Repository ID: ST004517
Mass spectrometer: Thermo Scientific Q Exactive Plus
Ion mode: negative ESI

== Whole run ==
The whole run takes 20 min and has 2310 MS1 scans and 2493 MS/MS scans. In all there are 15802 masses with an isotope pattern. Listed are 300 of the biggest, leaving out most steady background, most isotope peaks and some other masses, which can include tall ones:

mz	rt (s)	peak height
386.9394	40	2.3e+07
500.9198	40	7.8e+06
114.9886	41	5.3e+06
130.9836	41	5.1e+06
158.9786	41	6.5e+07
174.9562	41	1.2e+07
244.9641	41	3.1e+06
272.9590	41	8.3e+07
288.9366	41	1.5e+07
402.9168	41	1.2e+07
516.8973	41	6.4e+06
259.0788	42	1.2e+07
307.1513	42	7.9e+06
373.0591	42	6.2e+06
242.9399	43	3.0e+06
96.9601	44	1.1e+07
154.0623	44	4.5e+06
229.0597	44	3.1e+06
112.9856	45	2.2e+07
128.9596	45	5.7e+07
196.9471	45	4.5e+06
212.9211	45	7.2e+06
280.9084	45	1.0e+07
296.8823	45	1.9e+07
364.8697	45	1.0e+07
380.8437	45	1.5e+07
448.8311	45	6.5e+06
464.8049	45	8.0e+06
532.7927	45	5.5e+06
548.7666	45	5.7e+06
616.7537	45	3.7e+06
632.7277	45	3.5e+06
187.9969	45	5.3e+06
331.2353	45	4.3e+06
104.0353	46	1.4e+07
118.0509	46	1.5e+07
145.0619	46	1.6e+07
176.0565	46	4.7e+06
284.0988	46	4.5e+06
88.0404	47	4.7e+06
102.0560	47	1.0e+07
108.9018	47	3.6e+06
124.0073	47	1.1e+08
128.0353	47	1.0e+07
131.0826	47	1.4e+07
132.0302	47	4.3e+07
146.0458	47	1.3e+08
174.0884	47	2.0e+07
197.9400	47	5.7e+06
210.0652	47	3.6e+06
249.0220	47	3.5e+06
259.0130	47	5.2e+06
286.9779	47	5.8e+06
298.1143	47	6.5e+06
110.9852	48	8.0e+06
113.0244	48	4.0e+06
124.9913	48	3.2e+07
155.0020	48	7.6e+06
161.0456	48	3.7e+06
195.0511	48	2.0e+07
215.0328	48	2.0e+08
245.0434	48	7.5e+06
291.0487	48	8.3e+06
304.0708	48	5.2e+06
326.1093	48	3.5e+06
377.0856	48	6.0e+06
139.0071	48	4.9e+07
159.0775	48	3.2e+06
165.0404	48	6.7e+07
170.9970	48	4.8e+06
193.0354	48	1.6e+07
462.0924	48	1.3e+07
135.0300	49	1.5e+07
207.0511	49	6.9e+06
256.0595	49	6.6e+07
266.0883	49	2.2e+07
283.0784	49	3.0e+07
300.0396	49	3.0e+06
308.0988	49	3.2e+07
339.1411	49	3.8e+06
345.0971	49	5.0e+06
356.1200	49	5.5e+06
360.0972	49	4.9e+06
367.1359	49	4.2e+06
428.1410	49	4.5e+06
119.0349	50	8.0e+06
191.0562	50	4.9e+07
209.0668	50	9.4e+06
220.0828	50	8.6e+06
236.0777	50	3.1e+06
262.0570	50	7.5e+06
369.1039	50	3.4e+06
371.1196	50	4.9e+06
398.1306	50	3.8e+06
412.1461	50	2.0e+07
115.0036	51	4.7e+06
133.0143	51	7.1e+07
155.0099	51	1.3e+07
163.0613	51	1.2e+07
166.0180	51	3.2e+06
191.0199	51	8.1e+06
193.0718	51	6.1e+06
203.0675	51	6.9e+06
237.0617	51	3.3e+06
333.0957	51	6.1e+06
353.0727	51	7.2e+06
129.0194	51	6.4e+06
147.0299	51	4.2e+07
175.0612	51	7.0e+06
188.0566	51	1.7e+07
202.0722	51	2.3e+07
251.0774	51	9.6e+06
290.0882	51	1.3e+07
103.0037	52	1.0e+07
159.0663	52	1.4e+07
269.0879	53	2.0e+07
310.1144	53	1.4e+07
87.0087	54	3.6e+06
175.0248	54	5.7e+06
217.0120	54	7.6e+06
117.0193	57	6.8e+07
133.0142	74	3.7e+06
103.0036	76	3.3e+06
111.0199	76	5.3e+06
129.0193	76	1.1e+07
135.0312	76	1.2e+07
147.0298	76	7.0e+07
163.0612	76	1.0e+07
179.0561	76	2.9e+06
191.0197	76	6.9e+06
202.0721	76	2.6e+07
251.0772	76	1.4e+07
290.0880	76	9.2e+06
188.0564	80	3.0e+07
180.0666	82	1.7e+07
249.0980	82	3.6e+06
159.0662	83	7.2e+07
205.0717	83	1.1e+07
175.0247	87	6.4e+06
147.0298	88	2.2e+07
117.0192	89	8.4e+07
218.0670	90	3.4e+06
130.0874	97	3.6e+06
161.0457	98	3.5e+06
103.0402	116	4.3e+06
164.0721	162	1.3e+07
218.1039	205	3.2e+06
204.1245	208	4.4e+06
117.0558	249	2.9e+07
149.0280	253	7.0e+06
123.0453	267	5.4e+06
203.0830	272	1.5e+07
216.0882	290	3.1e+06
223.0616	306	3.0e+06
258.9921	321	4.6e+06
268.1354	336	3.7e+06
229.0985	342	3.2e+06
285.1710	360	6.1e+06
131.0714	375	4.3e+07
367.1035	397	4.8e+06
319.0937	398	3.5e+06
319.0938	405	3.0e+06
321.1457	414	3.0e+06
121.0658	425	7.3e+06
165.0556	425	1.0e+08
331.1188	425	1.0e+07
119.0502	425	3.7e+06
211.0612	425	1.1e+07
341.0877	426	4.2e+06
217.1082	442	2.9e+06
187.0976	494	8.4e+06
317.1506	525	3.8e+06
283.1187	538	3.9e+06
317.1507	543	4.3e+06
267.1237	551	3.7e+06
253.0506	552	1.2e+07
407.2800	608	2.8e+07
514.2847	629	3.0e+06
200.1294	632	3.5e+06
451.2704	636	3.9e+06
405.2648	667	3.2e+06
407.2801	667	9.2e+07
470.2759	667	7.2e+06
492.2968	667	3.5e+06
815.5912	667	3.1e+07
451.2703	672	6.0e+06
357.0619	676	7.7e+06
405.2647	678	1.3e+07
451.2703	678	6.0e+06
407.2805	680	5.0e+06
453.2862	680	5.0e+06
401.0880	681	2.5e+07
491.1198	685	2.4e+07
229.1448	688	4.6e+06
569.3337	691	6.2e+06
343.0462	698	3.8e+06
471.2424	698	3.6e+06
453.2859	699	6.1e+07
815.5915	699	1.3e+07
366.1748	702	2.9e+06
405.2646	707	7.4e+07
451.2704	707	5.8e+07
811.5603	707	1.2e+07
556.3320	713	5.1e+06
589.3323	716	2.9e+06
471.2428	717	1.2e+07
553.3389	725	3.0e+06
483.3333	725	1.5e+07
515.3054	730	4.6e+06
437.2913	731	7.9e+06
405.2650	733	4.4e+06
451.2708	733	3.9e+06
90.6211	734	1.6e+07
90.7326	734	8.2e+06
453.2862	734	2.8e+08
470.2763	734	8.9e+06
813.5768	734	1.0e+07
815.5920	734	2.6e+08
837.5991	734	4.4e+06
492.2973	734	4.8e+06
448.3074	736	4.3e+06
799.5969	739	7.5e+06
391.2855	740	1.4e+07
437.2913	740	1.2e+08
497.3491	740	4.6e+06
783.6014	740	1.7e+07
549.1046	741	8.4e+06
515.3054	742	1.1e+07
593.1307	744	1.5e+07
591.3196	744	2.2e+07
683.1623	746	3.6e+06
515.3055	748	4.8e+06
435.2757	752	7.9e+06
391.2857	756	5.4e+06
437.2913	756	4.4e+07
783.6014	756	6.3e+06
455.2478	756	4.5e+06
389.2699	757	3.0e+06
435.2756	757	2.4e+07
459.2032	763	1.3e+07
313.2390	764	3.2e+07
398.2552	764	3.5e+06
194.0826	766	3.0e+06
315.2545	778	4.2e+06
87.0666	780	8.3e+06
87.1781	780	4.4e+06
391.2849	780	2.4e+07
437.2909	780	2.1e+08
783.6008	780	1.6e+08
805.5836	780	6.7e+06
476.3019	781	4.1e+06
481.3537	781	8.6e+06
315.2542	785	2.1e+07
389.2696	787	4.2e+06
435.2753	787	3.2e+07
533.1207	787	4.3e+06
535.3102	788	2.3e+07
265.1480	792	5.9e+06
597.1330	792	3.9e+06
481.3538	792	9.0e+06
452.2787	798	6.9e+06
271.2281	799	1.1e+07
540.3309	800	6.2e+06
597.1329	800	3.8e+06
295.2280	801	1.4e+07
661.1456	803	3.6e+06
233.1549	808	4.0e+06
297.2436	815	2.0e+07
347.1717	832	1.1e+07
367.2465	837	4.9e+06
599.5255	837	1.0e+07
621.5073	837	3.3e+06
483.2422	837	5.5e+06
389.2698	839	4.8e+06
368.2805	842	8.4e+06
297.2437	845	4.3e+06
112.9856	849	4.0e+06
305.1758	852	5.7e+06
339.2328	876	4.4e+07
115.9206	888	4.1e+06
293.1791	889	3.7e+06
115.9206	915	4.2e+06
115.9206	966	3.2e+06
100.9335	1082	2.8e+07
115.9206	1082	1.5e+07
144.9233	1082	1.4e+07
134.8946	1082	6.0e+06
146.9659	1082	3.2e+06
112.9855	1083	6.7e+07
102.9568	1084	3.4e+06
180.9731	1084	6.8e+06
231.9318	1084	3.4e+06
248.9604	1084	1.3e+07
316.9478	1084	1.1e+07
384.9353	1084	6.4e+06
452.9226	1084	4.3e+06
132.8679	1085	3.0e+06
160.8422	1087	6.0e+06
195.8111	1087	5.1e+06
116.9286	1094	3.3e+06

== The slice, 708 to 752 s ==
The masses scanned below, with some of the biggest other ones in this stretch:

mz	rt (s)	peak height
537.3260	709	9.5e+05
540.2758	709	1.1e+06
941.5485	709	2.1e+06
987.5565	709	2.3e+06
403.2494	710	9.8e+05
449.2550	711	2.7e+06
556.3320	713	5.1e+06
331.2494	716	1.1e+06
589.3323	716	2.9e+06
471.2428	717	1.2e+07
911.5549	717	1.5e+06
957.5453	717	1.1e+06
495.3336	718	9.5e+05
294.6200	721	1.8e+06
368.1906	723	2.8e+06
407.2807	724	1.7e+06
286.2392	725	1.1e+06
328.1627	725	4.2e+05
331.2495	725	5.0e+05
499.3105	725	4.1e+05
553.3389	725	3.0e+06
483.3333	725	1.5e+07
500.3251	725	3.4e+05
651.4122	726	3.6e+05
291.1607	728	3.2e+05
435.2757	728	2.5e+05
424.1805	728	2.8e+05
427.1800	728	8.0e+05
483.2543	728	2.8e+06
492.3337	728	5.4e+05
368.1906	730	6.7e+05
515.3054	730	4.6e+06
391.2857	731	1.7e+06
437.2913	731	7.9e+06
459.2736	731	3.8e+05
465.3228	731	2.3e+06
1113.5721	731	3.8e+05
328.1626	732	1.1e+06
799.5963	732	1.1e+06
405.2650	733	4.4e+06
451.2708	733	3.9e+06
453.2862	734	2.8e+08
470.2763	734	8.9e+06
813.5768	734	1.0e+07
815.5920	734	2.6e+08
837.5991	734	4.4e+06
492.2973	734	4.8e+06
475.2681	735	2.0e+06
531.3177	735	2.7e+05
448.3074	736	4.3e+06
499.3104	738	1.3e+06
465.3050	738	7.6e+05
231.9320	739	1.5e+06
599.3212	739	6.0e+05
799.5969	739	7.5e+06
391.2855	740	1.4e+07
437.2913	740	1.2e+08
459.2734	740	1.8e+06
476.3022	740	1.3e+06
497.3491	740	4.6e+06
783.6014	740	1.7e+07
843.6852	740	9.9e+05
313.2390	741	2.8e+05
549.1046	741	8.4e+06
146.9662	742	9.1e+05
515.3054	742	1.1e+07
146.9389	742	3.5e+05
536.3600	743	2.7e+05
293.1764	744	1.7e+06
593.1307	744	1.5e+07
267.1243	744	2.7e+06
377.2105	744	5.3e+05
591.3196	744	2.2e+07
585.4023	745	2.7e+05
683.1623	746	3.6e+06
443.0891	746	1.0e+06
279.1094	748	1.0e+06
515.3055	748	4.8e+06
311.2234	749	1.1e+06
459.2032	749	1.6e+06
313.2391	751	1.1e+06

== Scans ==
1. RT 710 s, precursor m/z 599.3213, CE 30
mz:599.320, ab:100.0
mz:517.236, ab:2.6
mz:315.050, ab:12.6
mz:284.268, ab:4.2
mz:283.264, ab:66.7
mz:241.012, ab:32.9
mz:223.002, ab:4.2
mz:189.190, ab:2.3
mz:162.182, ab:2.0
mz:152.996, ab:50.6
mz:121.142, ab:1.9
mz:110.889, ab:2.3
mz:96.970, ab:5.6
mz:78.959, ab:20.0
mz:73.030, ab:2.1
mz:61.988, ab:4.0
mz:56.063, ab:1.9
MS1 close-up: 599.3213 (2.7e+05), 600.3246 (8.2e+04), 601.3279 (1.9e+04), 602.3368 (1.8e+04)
Fragments are those of a lysophosphatidylinositol. Mass fits LPI 18:0, C27H53O12P, as [M-H]-. Branching and the place of the chain on the backbone are not determined.
Fragment ions:
- m/z 78.959 O3P-
- m/z 96.970 H2O4P-
- m/z 152.996 C3H6O5P-
- m/z 223.002 C6H8O7P-
- m/z 241.012 C6H10O8P-
- m/z 283.264 C18H35O2-
- m/z 599.320 C27H52O12P- precursor

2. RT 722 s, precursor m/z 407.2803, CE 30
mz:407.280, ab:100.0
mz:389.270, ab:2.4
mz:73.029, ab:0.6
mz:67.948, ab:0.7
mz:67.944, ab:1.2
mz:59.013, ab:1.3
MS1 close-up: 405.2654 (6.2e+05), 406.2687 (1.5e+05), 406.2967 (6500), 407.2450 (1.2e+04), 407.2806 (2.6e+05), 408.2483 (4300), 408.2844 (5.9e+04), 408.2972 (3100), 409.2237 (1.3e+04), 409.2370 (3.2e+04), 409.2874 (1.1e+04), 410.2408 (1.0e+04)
The ion is C24H39O5-. Likely class: Steroids and steroid derivatives.
Fragment ions:
- m/z 59.013 C2H3O2-
- m/z 73.029 C3H5O2-
- m/z 389.270 C24H37O4- loss of H2O
- m/z 407.280 C24H39O5- precursor

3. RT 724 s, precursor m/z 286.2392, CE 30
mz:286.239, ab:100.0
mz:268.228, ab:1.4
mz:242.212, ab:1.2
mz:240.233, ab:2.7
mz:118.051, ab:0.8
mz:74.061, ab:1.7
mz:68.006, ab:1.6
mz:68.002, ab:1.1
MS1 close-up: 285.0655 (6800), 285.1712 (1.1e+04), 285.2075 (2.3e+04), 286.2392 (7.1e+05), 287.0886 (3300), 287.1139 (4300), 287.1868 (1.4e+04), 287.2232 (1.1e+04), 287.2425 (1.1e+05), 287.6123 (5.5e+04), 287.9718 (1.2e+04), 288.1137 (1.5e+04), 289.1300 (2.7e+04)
The ion is C16H32NO3-. Likely class: Carboxylic acids and derivatives.
Fragment ions:
- m/z 74.061 C3H8NO-
- m/z 118.051 C4H8NO3-
- m/z 240.233 C15H30NO- loss of CH2O2
- m/z 242.212 C14H28NO2- loss of C2H4O
- m/z 268.228 C16H30NO2- loss of H2O
- m/z 286.239 C16H32NO3- precursor

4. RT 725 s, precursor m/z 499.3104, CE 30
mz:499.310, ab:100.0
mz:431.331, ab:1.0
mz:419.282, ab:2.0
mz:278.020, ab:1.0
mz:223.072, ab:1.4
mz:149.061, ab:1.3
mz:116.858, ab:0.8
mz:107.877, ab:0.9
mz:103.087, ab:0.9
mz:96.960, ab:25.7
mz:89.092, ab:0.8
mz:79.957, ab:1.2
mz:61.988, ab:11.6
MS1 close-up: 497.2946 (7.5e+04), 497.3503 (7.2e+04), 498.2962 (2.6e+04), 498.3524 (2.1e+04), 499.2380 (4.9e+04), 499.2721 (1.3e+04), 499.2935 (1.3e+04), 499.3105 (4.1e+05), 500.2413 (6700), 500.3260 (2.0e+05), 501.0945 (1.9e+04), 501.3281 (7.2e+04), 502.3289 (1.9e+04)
The ion is C27H47O6S-. Likely class: Steroids and steroid derivatives.
Fragment ions:
- m/z 96.960 HO4S-
- m/z 149.061 C9H9O2-
- m/z 419.282 C22H43O5S- loss of C5H4O
- m/z 499.310 C27H47O6S- precursor

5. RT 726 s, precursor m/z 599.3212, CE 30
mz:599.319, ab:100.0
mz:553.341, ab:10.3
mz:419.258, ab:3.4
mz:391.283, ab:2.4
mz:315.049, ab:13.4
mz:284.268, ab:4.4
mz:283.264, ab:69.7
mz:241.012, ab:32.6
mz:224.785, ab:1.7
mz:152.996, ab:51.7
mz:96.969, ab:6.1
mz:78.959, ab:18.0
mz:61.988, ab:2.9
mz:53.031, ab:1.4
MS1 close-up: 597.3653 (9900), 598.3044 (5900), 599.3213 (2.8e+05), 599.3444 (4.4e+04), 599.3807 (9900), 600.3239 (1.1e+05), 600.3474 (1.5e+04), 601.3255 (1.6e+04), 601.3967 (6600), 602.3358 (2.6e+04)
lysophosphatidylinositol; LPI 18:0; C27H53O12P; [M-H]-.
Fragment ions:
- m/z 78.959 O3P-
- m/z 96.969 H2O4P-
- m/z 152.996 C3H6O5P-
- m/z 241.012 C6H10O8P-
- m/z 283.264 C18H35O2-
- m/z 315.049 C9H16O10P-
- m/z 419.258 C21H40O6P-
- m/z 599.319 C27H52O12P- precursor

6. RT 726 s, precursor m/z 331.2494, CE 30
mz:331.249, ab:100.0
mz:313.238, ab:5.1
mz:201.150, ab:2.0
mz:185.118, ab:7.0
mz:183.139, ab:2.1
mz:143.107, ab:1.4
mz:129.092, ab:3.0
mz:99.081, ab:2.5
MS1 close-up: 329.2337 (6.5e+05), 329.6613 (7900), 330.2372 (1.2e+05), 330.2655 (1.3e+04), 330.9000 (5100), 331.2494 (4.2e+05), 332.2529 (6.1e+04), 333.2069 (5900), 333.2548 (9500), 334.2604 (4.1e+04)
C18H35O5-; most likely C18H36O5 as [M-H]-. No structure assigned. Likely class: Fatty Acyls.
Fragment ions:
- m/z 99.081 C6H11O-
- m/z 129.092 C7H13O2-
- m/z 143.107 C8H15O2-
- m/z 183.139 C11H19O2-
- m/z 185.118 C10H17O3-
- m/z 201.150 C11H21O3-
- m/z 313.238 C18H33O4- loss of H2O
- m/z 331.249 C18H35O5- precursor

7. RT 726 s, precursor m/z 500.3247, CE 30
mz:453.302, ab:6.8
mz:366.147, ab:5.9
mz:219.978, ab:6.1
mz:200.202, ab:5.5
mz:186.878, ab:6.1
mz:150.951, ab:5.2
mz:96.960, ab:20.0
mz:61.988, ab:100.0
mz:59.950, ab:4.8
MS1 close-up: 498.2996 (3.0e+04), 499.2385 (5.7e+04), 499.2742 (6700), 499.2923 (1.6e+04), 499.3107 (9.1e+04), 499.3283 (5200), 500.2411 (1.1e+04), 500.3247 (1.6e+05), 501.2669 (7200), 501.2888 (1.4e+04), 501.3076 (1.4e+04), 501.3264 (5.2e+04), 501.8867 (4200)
Formula candidates: C26H46NO8-, score 0.12.

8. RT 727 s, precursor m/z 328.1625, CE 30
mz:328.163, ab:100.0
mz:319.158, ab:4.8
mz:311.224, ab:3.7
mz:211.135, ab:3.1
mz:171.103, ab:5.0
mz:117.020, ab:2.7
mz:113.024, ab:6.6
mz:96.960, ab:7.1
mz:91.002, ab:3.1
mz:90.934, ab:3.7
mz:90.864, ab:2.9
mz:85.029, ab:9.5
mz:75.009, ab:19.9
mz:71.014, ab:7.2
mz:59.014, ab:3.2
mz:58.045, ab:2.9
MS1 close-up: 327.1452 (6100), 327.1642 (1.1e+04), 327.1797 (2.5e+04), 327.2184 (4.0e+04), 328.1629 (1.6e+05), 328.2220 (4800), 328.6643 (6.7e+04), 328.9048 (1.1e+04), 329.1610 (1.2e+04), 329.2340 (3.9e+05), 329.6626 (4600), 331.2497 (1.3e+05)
Formula candidates: C12H26NO9-, score 0.10.

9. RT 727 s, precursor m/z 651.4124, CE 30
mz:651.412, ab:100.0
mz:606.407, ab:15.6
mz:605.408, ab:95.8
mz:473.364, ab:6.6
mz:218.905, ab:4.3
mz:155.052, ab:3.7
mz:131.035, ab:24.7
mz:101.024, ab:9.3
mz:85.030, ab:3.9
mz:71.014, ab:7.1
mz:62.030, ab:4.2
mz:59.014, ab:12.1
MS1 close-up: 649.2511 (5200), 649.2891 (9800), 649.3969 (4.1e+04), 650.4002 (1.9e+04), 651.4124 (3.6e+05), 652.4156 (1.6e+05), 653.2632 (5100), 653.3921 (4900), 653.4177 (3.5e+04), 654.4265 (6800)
The ion is C36H59O10-. Likely class: Prenol lipids.
Fragment ions:
- m/z 59.014 C2H3O2-
- m/z 71.014 C3H3O2-
- m/z 85.030 C4H5O2-
- m/z 101.024 C4H5O3-
- m/z 131.035 C5H7O4-
- m/z 473.364 C30H49O4-
- m/z 605.408 C35H57O8- loss of CH2O2
- m/z 651.412 C36H59O10- precursor

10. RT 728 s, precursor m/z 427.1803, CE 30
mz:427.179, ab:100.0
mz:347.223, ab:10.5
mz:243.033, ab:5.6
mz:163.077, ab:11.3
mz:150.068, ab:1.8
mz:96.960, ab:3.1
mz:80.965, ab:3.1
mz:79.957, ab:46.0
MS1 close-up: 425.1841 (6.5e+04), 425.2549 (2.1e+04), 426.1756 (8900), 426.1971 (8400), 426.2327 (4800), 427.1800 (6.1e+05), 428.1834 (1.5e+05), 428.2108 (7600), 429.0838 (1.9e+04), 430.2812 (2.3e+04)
C21H31O7S-; most likely C21H32O7S as [M-H]-. No structure assigned.
Fragment ions:
- m/z 80.965 HO3S-
- m/z 96.960 HO4S-
- m/z 163.077 C10H11O2-
- m/z 243.033 C10H11O5S-
- m/z 347.223 C21H31O4- loss of SO3
- m/z 427.179 C21H31O7S- precursor
Chance of each structure for C21H32O7S [M-H]-:
- Cc1c(C)c2c(c(C)c1OS(=O)(=O)O)CCC(C)(CCCC(C)CCC(=O)O)O2 (in silico): 0.19
- none of these: 0.81

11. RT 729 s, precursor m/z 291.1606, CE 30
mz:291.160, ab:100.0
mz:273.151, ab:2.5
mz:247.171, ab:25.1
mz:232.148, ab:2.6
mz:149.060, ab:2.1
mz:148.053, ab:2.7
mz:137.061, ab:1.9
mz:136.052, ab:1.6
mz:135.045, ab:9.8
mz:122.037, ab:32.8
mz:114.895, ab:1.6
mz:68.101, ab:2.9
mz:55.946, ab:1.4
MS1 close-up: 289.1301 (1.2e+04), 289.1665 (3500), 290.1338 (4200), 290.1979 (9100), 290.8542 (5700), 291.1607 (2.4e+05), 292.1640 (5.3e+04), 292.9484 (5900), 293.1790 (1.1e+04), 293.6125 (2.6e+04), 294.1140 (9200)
C17H23O4-; most likely C17H24O4 as [M-H]-. No structure assigned.
Fragment ions:
- m/z 122.037 C7H6O2-•
- m/z 135.045 C8H7O2-
- m/z 137.061 C8H9O2-
- m/z 149.060 C9H9O2-
- m/z 247.171 C16H23O2- loss of CO2
- m/z 291.160 C17H23O4- precursor
Chance of each structure for C17H24O4 [M-H]-:
- Cc1cc(O)cc2c1OC(C)(CCCC(C)C(=O)O)CC2: 0.49
- CCC(CC1(C)CCc2cc(O)c(C)c(C)c2O1)C(=O)O: 0.04
- none of these: 0.47

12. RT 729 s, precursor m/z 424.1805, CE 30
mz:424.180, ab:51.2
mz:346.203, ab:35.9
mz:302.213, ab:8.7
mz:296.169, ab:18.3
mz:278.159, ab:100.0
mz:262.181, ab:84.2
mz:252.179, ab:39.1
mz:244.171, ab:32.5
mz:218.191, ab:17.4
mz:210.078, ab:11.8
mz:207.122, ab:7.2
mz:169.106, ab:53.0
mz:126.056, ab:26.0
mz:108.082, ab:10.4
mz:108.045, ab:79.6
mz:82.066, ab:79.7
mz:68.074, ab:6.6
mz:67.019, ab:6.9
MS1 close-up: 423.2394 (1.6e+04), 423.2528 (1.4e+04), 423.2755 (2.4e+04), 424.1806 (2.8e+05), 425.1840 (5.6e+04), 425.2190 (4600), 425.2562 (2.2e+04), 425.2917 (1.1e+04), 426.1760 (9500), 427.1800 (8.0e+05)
Formula only (level 4): ion C21H30NO6S-; adduct uncertain.
Fragment ions:
- m/z 67.019 C4H3O-
- m/z 82.066 C5H8N-
- m/z 108.045 C6H6NO-
- m/z 108.082 C7H10N-
- m/z 126.056 C6H8NO2-
- m/z 169.106 C10H17S-
- m/z 207.122 C13H19S-
- m/z 210.078 C10H12NO4-
- m/z 218.191 C15H24N-
- m/z 244.171 C16H22NO-
- m/z 252.179 C15H26NS-
- m/z 262.181 C16H24NO2-
- m/z 278.159 C16H24NOS-
- m/z 296.169 C16H26NO2S-
- m/z 302.213 C19H28NO2-
- m/z 346.203 C20H28NO4- loss of CH2O2S
- m/z 424.180 C21H30NO6S- precursor

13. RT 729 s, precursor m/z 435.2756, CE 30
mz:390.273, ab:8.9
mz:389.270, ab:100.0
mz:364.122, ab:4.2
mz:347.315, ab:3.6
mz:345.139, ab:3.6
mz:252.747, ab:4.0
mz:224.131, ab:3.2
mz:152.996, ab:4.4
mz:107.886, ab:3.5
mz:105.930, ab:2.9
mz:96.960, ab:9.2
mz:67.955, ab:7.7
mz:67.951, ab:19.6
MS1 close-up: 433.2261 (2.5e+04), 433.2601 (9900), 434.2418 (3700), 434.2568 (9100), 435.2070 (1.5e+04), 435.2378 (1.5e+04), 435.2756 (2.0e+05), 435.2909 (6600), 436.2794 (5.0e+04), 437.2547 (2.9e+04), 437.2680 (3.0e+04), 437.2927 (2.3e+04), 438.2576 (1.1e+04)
The ion is C25H39O6-. Likely class: Steroids and steroid derivatives. This scan alone may not settle the call.
Fragment ions:
- m/z 389.270 C24H37O4- loss of CH2O2

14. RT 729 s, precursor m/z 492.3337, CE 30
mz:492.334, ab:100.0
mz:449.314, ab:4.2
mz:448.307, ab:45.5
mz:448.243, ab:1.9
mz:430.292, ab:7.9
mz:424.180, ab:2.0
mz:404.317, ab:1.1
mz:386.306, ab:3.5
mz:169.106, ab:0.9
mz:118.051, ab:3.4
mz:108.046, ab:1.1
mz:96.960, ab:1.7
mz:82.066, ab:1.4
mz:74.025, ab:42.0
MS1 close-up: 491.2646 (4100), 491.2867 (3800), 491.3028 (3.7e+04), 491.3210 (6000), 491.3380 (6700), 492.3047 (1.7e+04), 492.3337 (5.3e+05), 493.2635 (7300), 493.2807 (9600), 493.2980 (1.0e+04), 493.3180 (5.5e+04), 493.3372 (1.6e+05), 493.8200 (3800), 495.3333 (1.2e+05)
C28H46NO6-; most likely C28H47NO6 as [M-H]-. No structure assigned. Likely class: Steroids and steroid derivatives.
Fragment ions:
- m/z 74.025 C2H4NO2-
- m/z 118.051 C4H8NO3-
- m/z 386.306 C25H40NO2-
- m/z 448.307 C26H42NO5- loss of C2H4O
- m/z 492.334 C28H46NO6- precursor
Chance of each structure for C28H47NO6 [M-H]-:
- Thr-UDCA, CC(O)C(NC(=O)CCC(C)C1CCC2C3C(O)CC4CC(O)CCC4(C)C3CCC12C)C(=O)O: 0.11
- Thr-HDCA, CC(O)C(NC(=O)CCC(C)C1CCC2C3CC(O)C4CC(O)CCC4(C)C3CCC12C)C(=O)O (in silico): 0.03
- none of these: 0.86

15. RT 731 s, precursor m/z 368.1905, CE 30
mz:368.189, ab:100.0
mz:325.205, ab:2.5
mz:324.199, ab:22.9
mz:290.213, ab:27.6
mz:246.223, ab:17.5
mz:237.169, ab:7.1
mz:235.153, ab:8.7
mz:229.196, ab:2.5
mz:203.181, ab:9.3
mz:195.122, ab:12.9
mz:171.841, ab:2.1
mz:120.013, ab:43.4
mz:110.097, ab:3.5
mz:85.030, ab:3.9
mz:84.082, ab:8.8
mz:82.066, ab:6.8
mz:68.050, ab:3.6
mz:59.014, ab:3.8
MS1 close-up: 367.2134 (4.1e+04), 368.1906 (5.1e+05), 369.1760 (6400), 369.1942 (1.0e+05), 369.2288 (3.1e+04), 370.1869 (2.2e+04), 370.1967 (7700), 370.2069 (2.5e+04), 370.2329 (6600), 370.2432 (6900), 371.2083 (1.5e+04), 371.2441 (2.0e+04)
C19H30NO4S-; most likely C19H31NO4S as [M-H]-. No structure assigned.
Fragment ions:
- m/z 59.014 C2H3O2-
- m/z 68.050 C4H6N-
- m/z 82.066 C5H8N-
- m/z 84.082 C5H10N-
- m/z 85.030 C4H5O2-
- m/z 110.097 C7H12N-
- m/z 120.013 C3H6NO2S-
- m/z 195.122 C12H19S-
- m/z 203.181 C15H23-
- m/z 229.196 C17H25-
- m/z 235.153 C15H23S-
- m/z 237.169 C15H25S-
- m/z 246.223 C17H28N-
- m/z 290.213 C18H28NO2- loss of CH2O2S
- m/z 324.199 C18H30NO2S- loss of CO2
- m/z 368.189 C19H30NO4S- precursor
Chance of each structure for C19H31NO4S [M-H]-:
- CC(=CCCC(C)=CCNC(CS)C(=O)O)CCC=C(C)CC(=O)O: 0.18
- none of these: 0.82

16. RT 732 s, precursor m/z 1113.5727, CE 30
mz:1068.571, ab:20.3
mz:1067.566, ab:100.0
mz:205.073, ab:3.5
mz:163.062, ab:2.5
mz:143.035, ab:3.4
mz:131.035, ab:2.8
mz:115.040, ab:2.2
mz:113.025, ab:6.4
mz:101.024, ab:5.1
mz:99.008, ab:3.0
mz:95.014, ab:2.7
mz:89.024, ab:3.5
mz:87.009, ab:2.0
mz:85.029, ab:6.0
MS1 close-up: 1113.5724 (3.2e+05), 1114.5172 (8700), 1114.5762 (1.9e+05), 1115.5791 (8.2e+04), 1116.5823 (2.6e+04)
Tentative composition C52H89O25-.
Fragment ions:
- m/z 85.029 C4H5O2-
- m/z 101.024 C4H5O3-
- m/z 113.025 C5H5O3-
- m/z 1067.566 C51H87O23- loss of CH2O2

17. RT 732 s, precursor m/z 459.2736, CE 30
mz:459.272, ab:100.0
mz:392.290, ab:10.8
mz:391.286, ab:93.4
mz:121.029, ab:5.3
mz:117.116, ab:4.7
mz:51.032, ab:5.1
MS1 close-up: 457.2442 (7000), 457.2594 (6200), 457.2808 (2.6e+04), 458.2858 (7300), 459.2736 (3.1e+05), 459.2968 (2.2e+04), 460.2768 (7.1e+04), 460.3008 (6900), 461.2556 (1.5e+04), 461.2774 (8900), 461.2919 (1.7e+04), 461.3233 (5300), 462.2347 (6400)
The ion is C25H40NaO6-. Another ion of the same compound would help confirm this.
Fragment ions:
- m/z 121.029 C7H5O2-
- m/z 391.286 C24H39O4- loss of CHNaO2
- m/z 459.272 C25H40NaO6- precursor

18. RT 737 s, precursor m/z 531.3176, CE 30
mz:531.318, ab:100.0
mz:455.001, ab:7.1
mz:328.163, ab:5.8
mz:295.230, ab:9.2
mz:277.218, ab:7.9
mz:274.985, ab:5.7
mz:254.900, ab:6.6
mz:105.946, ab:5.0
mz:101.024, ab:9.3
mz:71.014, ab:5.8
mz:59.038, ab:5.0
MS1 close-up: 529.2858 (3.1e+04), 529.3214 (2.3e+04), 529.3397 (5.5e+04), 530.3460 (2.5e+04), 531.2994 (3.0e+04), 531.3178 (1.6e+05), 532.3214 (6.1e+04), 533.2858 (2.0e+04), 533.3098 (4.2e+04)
Tentative composition C27H47O10-.

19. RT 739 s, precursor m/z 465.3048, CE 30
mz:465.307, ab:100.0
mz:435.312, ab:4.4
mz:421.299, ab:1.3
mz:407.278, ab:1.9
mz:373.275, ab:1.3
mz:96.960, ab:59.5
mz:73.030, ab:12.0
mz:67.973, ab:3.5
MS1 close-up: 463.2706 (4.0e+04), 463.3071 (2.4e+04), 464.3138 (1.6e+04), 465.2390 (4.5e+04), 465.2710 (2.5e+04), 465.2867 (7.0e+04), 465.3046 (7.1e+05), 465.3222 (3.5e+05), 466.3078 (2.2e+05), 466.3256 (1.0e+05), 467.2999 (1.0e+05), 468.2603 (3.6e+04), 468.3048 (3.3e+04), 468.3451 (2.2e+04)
[M-H]- of C27H46O4S; probably cholesterol sulfate, CC(C)CCCC(C)C1CCC2C3CC=C4CC(OS(=O)(=O)O)CCC4(C)C3CCC12C or a near isomer. Likely class: Steroids and steroid derivatives.
Fragment ions:
- m/z 73.030 C3H5O2-
- m/z 96.960 HO4S-
- m/z 465.307 C27H45O4S- precursor
Chance of each structure for C27H46O4S [M-H]-:
- cholesterol sulfate, CC(C)CCCC(C)C1CCC2C3CC=C4CC(OS(=O)(=O)O)CCC4(C)C3CCC12C: 0.42
- CC(CCC(C)(C)C)C1CCC2C3CC=C4CC(OS(=O)(=O)O)CCC4(C)C3CCC12C: 0.04
- CC(C)CCCC(C)C1CC2C3CC=C4CC(OS(=O)(=O)O)CCC4(C)C3CCC2(C)C1: 0.03
- CC(C)CCCC(C)C1CCC2C3CC=C4CCCC(OS(=O)(=O)O)C4(C)C3CCC12C: 0.03
- none of these: 0.48

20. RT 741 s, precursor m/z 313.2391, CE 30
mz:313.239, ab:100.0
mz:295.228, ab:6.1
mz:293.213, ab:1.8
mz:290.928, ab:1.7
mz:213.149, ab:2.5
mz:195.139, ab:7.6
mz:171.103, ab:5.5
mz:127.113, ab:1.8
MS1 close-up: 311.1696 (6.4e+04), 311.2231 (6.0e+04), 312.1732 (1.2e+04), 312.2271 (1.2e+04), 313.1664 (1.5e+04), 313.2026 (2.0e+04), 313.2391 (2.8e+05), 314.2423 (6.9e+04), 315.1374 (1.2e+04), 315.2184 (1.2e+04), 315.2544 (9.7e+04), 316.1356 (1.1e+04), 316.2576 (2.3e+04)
The ion is C18H33O4-. Likely class: Fatty Acyls.
Fragment ions:
- m/z 127.113 C8H15O-
- m/z 171.103 C9H15O3-
- m/z 195.139 C12H19O2-
- m/z 213.149 C12H21O3-
- m/z 295.228 C18H31O3- loss of H2O
- m/z 313.239 C18H33O4- precursor

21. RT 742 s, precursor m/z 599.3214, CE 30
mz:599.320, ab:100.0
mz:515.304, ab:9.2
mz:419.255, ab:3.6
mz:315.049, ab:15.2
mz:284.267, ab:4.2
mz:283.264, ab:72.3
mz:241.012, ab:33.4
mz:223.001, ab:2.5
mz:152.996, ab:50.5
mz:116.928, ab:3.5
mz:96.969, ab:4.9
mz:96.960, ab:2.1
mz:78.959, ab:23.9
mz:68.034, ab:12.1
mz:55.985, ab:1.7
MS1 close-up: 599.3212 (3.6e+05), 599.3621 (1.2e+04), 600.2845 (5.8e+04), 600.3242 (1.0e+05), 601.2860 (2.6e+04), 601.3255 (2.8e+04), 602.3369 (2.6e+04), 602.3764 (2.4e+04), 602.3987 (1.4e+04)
LPI 18:0, C27H53O12P, [M-H]-; lysophosphatidylinositol by its class-specific fragments.
Fragment ions:
- m/z 78.959 O3P-
- m/z 96.969 H2O4P-
- m/z 152.996 C3H6O5P-
- m/z 241.012 C6H10O8P-
- m/z 283.264 C18H35O2-
- m/z 315.049 C9H16O10P-
- m/z 419.255 C21H40O6P-
- m/z 599.320 C27H52O12P- precursor

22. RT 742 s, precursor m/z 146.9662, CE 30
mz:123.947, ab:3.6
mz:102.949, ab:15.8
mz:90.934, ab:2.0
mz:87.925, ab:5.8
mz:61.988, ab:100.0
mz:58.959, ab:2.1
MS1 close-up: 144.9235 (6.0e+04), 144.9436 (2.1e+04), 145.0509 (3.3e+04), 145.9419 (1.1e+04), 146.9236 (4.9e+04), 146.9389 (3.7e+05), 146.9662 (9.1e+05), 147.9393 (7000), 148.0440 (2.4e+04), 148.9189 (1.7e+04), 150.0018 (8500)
Reads as inorganic or metal-containing ion. This scan alone may not settle the call.

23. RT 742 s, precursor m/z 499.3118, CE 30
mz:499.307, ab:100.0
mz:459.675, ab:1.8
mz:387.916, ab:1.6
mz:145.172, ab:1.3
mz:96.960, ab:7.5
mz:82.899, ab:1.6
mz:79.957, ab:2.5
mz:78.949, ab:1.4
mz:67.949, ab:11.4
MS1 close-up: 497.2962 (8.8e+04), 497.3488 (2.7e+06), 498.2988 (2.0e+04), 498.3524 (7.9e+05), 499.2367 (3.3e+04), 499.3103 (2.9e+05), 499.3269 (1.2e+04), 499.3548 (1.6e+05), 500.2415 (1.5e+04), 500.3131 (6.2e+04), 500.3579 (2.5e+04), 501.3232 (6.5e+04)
The ion is C27H47O6S-. This scan alone may not settle the call.

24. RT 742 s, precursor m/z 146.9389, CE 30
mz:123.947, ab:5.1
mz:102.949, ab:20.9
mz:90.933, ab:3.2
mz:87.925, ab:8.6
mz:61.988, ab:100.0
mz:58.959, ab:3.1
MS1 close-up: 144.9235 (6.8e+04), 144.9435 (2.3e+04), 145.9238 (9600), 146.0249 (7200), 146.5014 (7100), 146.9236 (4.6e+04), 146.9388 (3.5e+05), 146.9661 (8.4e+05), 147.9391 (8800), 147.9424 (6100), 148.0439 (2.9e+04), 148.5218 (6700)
Reads as inorganic or metal-containing ion. The spectrum may be mixed.

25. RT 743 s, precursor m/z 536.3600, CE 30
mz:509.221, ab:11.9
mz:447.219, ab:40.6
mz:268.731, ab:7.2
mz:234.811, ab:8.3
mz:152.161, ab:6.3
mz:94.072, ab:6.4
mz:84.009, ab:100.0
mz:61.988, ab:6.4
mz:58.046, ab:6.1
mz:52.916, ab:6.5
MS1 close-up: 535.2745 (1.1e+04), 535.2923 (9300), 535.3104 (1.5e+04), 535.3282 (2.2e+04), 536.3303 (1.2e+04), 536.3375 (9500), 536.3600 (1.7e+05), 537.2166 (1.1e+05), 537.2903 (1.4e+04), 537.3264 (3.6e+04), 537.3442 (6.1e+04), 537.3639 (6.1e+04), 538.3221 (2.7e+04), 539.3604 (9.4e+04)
[M+HCOO]- of C29H49NO5; a weak lead is Val-UDCA, CC(C)C(NC(=O)CCC(C)C1CCC2C3C(O)CC4CC(O)CCC4(C)C3CCC12C)C(=O)O or something close to it. Another ion of the same compound would help confirm this.
Fragment ions:
- m/z 84.009 C3H2NO2-

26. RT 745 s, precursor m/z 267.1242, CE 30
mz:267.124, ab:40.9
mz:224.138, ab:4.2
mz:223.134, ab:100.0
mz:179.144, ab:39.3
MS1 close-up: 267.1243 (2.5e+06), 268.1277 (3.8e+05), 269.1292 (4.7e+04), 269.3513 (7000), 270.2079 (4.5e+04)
C14H19O5-; most likely C14H20O5 as [M-H]-. No structure assigned.
Fragment ions:
- m/z 179.144 C12H19O- loss of C2O4
- m/z 223.134 C13H19O3- loss of CO2
- m/z 267.124 C14H19O5- precursor
Chance of each structure for C14H20O5 [M-H]-:
- CCCCCc1oc(CCC(=O)O)c(C(=O)O)c1C: 0.45
- 2-(2-carboxyethyl)-4,5-dipropylfuran-3-carboxylic acid, CCCc1oc(CCC(=O)O)c(C(=O)O)c1CCC: 0.04
- none of these: 0.51

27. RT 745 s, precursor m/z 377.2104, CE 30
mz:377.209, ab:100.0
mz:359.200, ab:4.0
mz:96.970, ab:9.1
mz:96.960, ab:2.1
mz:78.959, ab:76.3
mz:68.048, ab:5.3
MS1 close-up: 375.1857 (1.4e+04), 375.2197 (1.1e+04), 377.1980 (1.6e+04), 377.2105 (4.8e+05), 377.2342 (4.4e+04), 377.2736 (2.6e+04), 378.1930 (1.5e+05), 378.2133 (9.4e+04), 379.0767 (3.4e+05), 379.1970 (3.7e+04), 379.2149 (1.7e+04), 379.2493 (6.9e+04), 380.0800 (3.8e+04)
C18H34O6P-; most likely C18H35O6P as [M-H]-. No structure assigned. This scan alone may not settle the call.
Fragment ions:
- m/z 78.959 O3P-
- m/z 96.970 H2O4P-
- m/z 359.200 C18H32O5P- loss of H2O
- m/z 377.209 C18H34O6P- precursor
Chance of each structure for C18H35O6P [M-H]-:
- phosphono (Z,12R)-12-hydroxyoctadec-9-enoate, CCCCCCC(O)CC=CCCCCCCCC(=O)OP(=O)(O)O: 0.12
- 12-phosphonooxy-(9E)-octadecenoate, CCCCCCC(CC=CCCCCCCCC(=O)O)OP(=O)(O)O: 0.07
- phosphono (Z)-octadec-9-eneperoxoate, CCCCCCCCC=CCCCCCCCC(=O)OOP(=O)(O)O: 0.04
- O=C(O)CCCCCCCC=CCCCCCCCCOP(=O)(O)O (in silico): 0.03
- none of these: 0.74

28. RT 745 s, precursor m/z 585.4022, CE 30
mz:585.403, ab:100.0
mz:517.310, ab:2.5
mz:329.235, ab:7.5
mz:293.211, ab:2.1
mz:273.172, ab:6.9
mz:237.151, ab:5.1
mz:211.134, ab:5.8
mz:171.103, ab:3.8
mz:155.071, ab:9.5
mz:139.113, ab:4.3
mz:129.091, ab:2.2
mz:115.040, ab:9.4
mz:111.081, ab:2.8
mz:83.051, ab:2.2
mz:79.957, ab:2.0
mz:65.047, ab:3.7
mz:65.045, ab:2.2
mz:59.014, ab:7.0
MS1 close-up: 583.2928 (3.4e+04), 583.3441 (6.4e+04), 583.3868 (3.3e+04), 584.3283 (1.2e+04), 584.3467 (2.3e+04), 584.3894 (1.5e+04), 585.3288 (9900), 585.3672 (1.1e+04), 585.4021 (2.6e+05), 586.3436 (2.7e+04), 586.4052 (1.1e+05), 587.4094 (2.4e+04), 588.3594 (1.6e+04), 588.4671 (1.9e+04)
Formula candidates: C33H53N4O5-, score 0.41.

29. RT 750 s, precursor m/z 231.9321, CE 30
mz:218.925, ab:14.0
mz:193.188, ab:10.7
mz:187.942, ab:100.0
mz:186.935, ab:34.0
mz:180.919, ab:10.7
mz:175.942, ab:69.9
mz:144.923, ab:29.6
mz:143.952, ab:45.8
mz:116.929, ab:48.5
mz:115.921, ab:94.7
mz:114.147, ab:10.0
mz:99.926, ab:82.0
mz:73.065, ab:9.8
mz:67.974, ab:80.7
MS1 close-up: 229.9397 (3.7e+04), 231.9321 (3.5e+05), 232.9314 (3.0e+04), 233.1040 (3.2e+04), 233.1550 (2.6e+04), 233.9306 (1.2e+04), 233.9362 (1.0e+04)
Reads as inorganic or metal-containing ion.

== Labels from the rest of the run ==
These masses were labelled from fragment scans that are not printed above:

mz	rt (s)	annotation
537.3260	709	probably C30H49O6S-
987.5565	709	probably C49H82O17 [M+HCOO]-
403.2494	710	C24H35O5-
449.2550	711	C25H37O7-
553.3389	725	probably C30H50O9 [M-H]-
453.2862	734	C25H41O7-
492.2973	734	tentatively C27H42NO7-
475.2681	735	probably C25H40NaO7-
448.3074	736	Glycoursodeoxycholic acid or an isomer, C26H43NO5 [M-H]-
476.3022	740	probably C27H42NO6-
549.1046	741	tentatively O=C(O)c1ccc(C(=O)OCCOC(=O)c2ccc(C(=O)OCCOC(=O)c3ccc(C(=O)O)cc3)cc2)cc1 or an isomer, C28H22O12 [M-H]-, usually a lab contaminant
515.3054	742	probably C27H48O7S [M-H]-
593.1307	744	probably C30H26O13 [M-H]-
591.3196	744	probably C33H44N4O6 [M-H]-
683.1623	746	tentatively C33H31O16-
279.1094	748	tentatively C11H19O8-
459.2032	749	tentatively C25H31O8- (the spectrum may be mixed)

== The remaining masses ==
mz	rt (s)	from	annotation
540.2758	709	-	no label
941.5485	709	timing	probably [M-H]- of the molecule that gives 987.5565 (C49H82O17)
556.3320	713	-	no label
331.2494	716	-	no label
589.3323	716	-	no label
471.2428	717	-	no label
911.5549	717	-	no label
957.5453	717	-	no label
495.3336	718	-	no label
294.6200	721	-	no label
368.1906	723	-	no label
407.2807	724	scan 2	C24H39O5-
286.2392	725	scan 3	C16H32NO3-
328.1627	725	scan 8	no label
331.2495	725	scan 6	probably C18H36O5 [M-H]-
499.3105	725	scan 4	C27H47O6S-
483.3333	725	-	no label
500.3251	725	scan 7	no label
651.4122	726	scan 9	C36H59O10-
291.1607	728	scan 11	probably C17H24O4 [M-H]-
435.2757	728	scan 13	probably C25H39O6-
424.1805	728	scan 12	C21H30NO6S-
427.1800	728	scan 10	probably C21H32O7S [M-H]-
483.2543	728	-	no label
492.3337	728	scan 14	probably C28H47NO6 [M-H]-
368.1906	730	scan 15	probably C19H31NO4S [M-H]-
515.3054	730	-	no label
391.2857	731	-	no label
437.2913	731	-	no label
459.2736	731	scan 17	probably C25H40NaO6-
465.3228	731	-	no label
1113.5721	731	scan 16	tentatively C52H89O25-
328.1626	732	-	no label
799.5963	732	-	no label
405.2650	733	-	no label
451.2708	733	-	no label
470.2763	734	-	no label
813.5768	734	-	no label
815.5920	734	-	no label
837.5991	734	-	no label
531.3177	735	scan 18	tentatively C27H47O10-
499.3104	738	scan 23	probably C27H47O6S-
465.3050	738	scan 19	likely cholesterol sulfate or an isomer, C27H46O4S [M-H]-
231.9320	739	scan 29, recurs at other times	probably an inorganic or metal-containing ion (perhaps background, or a peak's tail)
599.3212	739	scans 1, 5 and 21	LPI 18:0, C27H53O12P [M-H]-
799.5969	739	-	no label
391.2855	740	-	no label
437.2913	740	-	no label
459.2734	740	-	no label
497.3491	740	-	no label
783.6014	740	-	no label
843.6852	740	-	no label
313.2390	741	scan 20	C18H33O4-
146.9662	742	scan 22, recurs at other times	probably an inorganic or metal-containing ion (perhaps background, or a peak's tail)
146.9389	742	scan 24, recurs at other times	probably an inorganic or metal-containing ion (perhaps background, or a peak's tail)
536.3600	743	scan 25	tentatively Val-UDCA or an isomer, C29H49NO5 [M+HCOO]-
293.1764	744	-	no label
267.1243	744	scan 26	probably C14H20O5 [M-H]-
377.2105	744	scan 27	probably C18H35O6P [M-H]-
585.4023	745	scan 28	no label
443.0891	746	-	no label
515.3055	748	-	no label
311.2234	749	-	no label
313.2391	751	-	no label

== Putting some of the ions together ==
- At 709 s, 2 masses probably come from one molecule, C49H82O17: 987.5565 [M+HCOO]- and 941.5485 [M-H]-.